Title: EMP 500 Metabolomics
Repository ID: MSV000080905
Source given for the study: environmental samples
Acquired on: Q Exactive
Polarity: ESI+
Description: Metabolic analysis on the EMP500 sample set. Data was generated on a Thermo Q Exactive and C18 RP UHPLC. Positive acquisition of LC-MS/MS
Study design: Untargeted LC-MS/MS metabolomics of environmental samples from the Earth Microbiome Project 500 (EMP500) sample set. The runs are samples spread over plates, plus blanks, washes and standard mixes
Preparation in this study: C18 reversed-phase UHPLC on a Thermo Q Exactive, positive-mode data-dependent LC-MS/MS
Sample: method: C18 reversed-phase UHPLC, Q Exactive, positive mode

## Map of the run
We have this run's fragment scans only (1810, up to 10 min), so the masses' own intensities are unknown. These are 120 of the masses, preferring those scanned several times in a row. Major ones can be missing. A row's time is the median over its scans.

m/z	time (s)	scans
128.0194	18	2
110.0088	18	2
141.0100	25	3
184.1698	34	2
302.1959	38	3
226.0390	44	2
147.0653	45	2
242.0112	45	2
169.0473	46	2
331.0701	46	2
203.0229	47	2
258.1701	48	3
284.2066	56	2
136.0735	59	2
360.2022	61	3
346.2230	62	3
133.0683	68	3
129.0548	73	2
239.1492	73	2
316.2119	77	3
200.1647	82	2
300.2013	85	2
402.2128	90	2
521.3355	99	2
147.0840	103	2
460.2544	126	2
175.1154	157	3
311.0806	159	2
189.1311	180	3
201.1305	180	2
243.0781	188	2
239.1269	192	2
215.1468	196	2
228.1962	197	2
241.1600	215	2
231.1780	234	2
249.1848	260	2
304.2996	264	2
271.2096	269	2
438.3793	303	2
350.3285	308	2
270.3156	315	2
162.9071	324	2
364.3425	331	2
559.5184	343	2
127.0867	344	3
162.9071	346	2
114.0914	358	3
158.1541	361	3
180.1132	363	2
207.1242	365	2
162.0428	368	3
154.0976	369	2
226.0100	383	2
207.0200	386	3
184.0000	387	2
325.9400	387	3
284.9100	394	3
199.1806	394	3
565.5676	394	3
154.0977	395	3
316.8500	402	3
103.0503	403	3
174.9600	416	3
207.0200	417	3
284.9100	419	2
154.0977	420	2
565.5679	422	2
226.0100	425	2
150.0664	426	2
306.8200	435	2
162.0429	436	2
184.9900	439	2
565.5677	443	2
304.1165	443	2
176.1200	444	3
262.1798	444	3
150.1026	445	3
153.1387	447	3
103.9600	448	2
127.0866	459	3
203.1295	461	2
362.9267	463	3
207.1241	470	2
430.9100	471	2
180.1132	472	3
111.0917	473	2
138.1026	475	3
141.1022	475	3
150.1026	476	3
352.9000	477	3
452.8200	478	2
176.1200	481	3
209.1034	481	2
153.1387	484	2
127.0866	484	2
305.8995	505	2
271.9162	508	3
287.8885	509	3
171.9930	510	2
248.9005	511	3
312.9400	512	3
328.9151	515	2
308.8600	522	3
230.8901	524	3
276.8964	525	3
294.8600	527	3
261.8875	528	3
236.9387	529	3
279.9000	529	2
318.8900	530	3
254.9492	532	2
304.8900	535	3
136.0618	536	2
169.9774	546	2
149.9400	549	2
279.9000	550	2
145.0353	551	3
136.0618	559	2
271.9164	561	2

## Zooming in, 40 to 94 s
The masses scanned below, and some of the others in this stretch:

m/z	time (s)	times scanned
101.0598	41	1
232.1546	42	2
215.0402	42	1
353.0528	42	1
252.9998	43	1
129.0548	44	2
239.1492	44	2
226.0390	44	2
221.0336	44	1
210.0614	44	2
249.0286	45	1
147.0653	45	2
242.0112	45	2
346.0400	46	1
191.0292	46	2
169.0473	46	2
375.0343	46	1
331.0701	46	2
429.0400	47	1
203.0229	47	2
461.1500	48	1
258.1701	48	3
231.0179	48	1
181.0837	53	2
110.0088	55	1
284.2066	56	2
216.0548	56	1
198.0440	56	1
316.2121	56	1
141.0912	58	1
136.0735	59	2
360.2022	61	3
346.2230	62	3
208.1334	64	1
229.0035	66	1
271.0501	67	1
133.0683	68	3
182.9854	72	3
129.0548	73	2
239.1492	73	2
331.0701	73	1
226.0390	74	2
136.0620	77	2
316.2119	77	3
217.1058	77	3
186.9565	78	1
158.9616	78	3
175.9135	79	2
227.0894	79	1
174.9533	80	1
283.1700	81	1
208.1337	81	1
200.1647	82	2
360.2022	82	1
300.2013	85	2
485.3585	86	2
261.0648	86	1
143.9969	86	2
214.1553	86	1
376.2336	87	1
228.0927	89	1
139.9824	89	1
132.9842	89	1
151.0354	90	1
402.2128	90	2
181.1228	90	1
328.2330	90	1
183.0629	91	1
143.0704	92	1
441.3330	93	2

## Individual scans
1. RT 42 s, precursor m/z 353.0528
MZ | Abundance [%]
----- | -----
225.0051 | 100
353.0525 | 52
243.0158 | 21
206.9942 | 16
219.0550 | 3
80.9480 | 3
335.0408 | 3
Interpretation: Losses from the precursor: C6H10O4 to 206.9942. Tentative formulas, best first: C10H20NaO8P2+ 0.65. If right, neutral C10H20O8P2, [M+Na]+. If C10H20NaO8P2+: fragment formulas: 243.0158 C4H14NaO6P2+, 225.0051 C4H12NaO5P2+, 206.9942 C4H10NaO4P2+. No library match.

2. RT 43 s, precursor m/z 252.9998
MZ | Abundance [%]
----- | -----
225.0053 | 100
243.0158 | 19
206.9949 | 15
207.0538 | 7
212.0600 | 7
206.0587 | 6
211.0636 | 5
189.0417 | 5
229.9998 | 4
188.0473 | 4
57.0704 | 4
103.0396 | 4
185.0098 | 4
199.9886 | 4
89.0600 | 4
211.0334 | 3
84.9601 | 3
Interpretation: Losses from the precursor: CO to 225.0053, CH2O2 to 206.9949. Tentative formulas, best first: C11H9O3S2+ 0.11. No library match.

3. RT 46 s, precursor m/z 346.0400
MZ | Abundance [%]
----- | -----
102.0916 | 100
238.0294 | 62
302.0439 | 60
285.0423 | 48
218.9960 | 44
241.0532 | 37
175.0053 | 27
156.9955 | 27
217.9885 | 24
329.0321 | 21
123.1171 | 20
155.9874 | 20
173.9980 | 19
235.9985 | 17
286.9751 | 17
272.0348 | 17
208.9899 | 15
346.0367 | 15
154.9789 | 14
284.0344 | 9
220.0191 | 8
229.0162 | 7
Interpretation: Small ions: 123.1171 C9H15+, 102.0916 C5H12NO+. No formula scored well. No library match.

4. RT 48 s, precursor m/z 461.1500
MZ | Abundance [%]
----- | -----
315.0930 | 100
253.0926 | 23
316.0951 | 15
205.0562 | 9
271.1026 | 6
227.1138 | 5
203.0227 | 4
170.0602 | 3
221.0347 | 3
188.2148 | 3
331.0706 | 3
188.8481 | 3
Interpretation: Losses from the precursor: C6H10O4 to 315.0930. Tentative formulas, best first: C21H25N4O6S+ 0.13. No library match.

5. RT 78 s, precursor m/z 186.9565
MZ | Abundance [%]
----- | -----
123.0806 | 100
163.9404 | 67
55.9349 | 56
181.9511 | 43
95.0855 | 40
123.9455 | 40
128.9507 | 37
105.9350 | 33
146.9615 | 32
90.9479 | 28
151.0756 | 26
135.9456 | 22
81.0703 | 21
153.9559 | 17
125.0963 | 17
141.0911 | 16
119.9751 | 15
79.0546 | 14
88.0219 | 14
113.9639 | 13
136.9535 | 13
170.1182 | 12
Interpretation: Likely inorganic or metal-containing ion. Estimated probability 0.80.

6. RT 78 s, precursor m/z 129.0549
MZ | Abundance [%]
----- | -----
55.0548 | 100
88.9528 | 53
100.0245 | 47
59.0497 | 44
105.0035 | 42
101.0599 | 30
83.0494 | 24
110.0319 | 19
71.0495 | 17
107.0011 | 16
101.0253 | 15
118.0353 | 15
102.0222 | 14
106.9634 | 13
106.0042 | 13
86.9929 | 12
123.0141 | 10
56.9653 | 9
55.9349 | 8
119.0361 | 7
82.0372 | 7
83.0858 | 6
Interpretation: Likely formula C6H8O3 ([M+H]+, ion C6H9O3+).

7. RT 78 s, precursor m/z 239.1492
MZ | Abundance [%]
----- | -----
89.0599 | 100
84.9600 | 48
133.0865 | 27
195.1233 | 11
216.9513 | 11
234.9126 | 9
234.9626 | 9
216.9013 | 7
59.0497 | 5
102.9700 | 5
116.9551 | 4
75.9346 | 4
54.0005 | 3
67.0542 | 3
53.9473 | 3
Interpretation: Likely pentaethylene glycol, OCCOCCOCCOCCOCCO or a close isomer (C10H22O6, [M+H]+). Estimated probability 0.81. Likely class: Organooxygen compounds.
Peak assignments:
- m/z 195.1233 C8H19O5+ loss of C2H4O
- m/z 133.0865 C6H13O3+
- m/z 89.0599 C4H9O2+
- m/z 59.0497 C3H7O+
Possible structures for C10H22O6 [M+H]+ (probability):
- pentaethylene glycol, OCCOCCOCCOCCOCCO (0.43)
- other (0.57)

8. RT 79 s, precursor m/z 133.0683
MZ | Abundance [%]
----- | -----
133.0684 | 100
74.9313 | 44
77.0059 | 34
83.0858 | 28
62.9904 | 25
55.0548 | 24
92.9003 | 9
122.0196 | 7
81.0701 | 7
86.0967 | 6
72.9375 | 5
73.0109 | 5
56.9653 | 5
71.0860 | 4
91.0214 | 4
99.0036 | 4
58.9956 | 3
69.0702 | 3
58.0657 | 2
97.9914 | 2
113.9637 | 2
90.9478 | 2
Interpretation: Losses from the precursor: C4H8 to 77.0059. Small ions: 83.0858 C6H11+, 71.0860 C5H11+, 69.0702 C5H9+, 58.0657 C3H8N+, 55.0548 C4H7+. No formula scored well. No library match.

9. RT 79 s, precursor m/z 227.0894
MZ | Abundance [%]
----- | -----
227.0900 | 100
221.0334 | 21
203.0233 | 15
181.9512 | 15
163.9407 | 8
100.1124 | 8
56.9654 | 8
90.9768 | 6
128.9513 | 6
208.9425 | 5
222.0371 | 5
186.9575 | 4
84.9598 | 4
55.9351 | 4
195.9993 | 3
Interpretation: Composition C9H16NaO5+; not identified further. Another ion of the same compound would help confirm this.

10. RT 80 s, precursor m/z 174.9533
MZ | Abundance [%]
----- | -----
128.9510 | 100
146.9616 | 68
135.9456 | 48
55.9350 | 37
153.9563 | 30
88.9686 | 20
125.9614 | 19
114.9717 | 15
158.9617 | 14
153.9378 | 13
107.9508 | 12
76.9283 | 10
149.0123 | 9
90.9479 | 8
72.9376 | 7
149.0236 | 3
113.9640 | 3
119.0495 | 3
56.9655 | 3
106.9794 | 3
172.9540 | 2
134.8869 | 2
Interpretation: Likely inorganic or metal-containing ion. Estimated probability 0.80.

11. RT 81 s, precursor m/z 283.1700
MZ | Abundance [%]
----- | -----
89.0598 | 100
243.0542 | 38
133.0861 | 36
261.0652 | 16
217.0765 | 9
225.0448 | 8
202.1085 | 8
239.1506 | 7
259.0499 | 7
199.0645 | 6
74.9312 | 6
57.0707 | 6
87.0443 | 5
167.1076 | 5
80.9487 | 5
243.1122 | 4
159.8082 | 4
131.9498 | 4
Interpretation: Small ions: 89.0598 C4H9O2+, 87.0443 C4H7O2+, 57.0707 C4H9+. No formula scored well. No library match.

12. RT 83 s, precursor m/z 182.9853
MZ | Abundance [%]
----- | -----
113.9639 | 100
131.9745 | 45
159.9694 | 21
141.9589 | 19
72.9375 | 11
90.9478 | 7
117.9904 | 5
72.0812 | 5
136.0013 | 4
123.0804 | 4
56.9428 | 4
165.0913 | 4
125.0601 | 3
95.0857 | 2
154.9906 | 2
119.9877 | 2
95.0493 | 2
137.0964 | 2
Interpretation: Likely inorganic or metal-containing ion. Estimated probability 0.80.

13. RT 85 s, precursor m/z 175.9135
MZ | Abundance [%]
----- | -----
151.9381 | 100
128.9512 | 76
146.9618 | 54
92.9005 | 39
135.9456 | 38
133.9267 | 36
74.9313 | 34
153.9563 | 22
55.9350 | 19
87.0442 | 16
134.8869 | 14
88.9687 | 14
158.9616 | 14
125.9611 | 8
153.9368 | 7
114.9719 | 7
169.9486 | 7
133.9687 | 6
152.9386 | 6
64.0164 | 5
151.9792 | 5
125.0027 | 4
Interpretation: Likely inorganic or metal-containing ion. Estimated probability 0.80.

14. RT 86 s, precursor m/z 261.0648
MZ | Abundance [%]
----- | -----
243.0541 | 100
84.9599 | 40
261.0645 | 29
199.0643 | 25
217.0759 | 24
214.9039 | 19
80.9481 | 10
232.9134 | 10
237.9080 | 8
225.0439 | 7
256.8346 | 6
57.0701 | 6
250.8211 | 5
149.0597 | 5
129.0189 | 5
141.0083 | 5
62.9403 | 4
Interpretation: Losses from the precursor: H2O to 243.0541, CO2 to 217.0759. Small ions: 57.0701 C4H9+. No formula scored well. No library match.

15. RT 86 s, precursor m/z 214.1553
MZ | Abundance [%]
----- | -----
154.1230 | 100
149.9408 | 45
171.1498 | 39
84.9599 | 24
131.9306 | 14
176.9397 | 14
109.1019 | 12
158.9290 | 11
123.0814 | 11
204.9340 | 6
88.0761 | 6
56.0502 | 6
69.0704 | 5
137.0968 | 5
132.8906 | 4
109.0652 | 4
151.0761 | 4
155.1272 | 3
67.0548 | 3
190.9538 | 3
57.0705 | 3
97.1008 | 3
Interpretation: Tentative composition C10H20N3O2+. Estimated probability 0.82.
Peak assignments:
- m/z 171.1498 C9H19N2O+ loss of HNCO
- m/z 154.1230 C9H16NO+ loss of CH4N2O
- m/z 137.0968 C9H13O+ loss of CH7N3O
- m/z 123.0814 C8H11O+ loss of C2H9N3O
- m/z 109.1019 C8H13+
- m/z 109.0652 C7H9O+
- m/z 88.0761 C4H10NO+
- m/z 69.0704 C5H9+
- m/z 56.0502 C3H6N+
Possible structures for C10H19N3O2 [M+H]+ (probability):
- 2-[1-(aminomethyl)cyclohexyl]-N-carbamoylacetamide, NCC1(CC(=O)NC(N)=O)CCCCC1 (0.12)
- 6-[(4S,5R)-5-methyl-2-oxoimidazolidin-4-yl]hexanamide, CC1NC(=O)NC1CCCCCC(N)=O (0.07)
- other (0.81)

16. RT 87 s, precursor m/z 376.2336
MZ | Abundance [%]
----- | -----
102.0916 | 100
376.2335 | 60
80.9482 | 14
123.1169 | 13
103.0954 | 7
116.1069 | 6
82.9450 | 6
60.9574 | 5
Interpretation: Tentative composition C18H34NO7+. Estimated probability 0.58.
Peak assignments:
- m/z 376.2335 C18H34NO7+ precursor
- m/z 123.1169 C9H15+
- m/z 116.1069 C6H14NO+
- m/z 102.0916 C5H12NO+

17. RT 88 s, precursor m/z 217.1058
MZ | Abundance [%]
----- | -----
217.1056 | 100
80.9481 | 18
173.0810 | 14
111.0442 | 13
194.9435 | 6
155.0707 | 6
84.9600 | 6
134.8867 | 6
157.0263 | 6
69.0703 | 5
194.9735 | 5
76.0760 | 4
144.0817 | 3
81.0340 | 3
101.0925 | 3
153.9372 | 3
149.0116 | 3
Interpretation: Tentative composition C9H14N4NaO+. This scan alone may not settle the call.

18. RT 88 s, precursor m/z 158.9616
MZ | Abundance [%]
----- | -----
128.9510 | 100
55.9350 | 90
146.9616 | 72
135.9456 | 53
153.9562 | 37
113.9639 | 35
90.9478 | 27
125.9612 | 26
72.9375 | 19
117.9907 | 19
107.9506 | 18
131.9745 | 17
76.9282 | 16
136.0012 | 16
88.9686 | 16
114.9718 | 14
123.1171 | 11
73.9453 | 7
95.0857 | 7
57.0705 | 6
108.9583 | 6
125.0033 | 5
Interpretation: Likely salt cluster ion. Estimated probability 0.80.

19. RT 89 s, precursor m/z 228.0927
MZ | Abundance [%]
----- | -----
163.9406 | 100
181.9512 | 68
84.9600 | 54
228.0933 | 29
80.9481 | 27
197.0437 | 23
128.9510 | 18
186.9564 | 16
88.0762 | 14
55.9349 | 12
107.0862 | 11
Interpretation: No formula scored well. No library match.

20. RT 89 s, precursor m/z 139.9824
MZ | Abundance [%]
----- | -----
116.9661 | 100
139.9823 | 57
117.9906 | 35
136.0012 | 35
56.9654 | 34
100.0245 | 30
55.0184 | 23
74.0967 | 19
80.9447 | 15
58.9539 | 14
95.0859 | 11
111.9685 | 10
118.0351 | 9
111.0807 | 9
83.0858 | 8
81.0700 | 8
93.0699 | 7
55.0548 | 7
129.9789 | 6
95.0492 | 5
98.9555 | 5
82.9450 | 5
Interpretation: No formula scored well. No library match.

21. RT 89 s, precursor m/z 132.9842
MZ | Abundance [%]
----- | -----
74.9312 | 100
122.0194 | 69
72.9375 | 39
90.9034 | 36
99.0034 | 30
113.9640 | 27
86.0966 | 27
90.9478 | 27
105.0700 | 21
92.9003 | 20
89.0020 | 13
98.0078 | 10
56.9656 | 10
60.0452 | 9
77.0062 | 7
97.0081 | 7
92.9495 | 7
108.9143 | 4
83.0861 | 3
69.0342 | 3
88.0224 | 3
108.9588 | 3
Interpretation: No formula scored well. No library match.

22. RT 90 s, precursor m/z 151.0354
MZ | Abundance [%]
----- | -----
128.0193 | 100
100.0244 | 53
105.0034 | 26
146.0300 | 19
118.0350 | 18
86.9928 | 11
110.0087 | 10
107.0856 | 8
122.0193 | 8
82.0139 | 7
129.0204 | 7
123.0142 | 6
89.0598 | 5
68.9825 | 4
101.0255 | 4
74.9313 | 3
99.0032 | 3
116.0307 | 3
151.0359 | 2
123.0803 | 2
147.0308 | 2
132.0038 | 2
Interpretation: Likely magnesium adduct ion: MgC5H7N2O2+. Estimated probability 0.79.

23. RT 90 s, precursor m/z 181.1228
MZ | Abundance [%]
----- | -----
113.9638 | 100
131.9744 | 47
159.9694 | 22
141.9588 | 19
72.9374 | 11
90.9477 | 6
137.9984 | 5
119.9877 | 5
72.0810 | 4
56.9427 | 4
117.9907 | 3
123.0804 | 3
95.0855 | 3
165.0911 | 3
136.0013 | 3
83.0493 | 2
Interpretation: Tentative composition C11H17O2+. Possibly formed in the source. Some main peaks are unassigned, so the spectrum may be mixed.

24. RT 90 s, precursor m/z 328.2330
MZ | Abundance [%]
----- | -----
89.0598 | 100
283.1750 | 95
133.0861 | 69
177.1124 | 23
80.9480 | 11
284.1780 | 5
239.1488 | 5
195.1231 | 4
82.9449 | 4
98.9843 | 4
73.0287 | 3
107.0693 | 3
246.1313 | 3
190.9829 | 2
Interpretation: Tentatively CCOCCOCCOCCOCCOCCOCCO (C14H30O7, [M+NH4]+). Estimated probability 0.63.
Peak assignments:
- m/z 283.1750 C12H27O7+ loss of C2H7N
- m/z 239.1488 C10H23O6+ loss of C4H11NO
- m/z 177.1124 C8H17O4+
- m/z 133.0861 C6H13O3+
- m/z 89.0598 C4H9O2+
Possible structures for C14H30O7 [M+NH4]+ (probability):
- CCOCCOCCOCCOCCOCCOCCO (0.63)
- other (0.37)

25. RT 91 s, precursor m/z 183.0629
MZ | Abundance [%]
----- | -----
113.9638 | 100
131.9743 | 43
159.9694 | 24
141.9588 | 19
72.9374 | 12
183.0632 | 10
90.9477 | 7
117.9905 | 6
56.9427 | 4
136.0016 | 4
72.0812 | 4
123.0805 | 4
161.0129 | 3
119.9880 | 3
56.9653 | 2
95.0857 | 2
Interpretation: Tentative composition C7H12NaO4+. Some main peaks are unassigned, so the spectrum may be mixed.

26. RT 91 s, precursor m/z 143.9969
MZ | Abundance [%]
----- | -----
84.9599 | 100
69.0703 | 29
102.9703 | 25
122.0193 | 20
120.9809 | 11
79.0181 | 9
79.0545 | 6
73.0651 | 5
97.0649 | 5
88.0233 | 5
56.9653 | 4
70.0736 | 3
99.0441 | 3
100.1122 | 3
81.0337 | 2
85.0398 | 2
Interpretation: Likely inorganic or metal-containing ion. Estimated probability 0.80.

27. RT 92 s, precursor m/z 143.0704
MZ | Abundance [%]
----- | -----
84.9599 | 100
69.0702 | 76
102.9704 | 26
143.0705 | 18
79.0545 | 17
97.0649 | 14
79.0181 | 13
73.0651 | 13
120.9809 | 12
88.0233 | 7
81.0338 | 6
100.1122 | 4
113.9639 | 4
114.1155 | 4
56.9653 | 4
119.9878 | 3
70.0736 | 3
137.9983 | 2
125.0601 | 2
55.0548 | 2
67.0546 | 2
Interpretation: Composition C7H11O3+; not identified further.

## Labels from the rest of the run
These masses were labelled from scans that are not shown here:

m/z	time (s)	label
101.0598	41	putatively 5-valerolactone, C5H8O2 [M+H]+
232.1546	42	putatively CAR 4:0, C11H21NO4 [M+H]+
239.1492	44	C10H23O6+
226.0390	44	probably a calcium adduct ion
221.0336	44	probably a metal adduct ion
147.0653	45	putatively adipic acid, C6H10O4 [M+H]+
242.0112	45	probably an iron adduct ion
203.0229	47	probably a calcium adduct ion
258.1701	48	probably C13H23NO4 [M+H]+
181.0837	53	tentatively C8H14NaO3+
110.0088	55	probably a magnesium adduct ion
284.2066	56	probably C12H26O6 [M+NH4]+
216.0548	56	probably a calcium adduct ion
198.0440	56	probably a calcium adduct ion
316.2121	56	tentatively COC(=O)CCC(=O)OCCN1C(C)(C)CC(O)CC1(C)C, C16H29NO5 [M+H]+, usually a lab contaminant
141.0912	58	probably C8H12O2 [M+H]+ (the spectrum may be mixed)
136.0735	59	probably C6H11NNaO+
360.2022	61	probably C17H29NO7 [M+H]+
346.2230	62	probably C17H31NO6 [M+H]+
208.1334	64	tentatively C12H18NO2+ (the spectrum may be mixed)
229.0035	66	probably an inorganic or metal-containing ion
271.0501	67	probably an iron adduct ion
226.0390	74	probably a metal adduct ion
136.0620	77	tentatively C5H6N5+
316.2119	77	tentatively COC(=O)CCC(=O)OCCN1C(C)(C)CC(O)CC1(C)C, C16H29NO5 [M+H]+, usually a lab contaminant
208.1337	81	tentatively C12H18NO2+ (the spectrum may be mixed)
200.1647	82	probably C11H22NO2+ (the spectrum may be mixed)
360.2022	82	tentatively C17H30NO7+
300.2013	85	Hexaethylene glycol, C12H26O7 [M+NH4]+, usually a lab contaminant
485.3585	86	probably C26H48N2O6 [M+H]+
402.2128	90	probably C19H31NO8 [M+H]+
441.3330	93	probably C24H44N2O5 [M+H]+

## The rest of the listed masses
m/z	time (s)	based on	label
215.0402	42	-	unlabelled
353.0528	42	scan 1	unlabelled
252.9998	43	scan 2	unlabelled
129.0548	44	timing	probably [M+H-H2O]+ of the molecule that gives 147.0653 (putatively adipic acid)
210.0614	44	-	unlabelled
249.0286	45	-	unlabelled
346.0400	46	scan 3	unlabelled
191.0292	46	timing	probably [M+2Na-H]+ of the molecule that gives 147.0653 (putatively adipic acid)
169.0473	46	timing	probably [M+Na]+ of the molecule that gives 147.0653 (putatively adipic acid)
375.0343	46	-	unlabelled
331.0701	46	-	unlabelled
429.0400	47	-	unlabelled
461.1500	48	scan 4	unlabelled
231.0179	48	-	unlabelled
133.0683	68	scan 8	unlabelled
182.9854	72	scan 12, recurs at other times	probably an inorganic or metal-containing ion (perhaps background, or a peak's tail)
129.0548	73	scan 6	probably C6H8O3 [M+H]+
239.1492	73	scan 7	likely pentaethylene glycol or an isomer, C10H22O6 [M+H]+, usually a lab contaminant
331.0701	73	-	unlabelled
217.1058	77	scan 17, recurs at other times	tentatively C9H14N4NaO+ (perhaps background, or a peak's tail)
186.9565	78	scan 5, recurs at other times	probably an inorganic or metal-containing ion (perhaps background, or a peak's tail)
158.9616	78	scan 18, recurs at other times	probably a salt cluster ion (perhaps background, or a peak's tail)
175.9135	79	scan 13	probably an inorganic or metal-containing ion
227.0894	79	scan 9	probably C9H16NaO5+
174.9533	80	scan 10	probably an inorganic or metal-containing ion
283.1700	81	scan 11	unlabelled
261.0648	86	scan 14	unlabelled
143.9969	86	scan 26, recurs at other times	probably an inorganic or metal-containing ion (perhaps background, or a peak's tail)
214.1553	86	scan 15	tentatively C10H20N3O2+
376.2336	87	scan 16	tentatively C18H34NO7+
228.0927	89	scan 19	unlabelled
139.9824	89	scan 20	unlabelled
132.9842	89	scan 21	unlabelled
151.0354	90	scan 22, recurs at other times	probably a magnesium adduct ion (perhaps background, or a peak's tail)
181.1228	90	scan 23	tentatively C11H17O2+ (the spectrum may be mixed)
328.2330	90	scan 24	tentatively CCOCCOCCOCCOCCOCCOCCO, C14H30O7 [M+NH4]+, usually a lab contaminant
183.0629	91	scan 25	tentatively C7H12NaO4+ (the spectrum may be mixed)
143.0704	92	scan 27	probably C7H11O3+

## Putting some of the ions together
- At 45 s, 4 masses probably come from one molecule, putatively adipic acid (C6H10O4): 147.0653 [M+H]+, 169.0473 [M+Na]+, 129.0548 [M+H-H2O]+ and 191.0292 [M+2Na-H]+.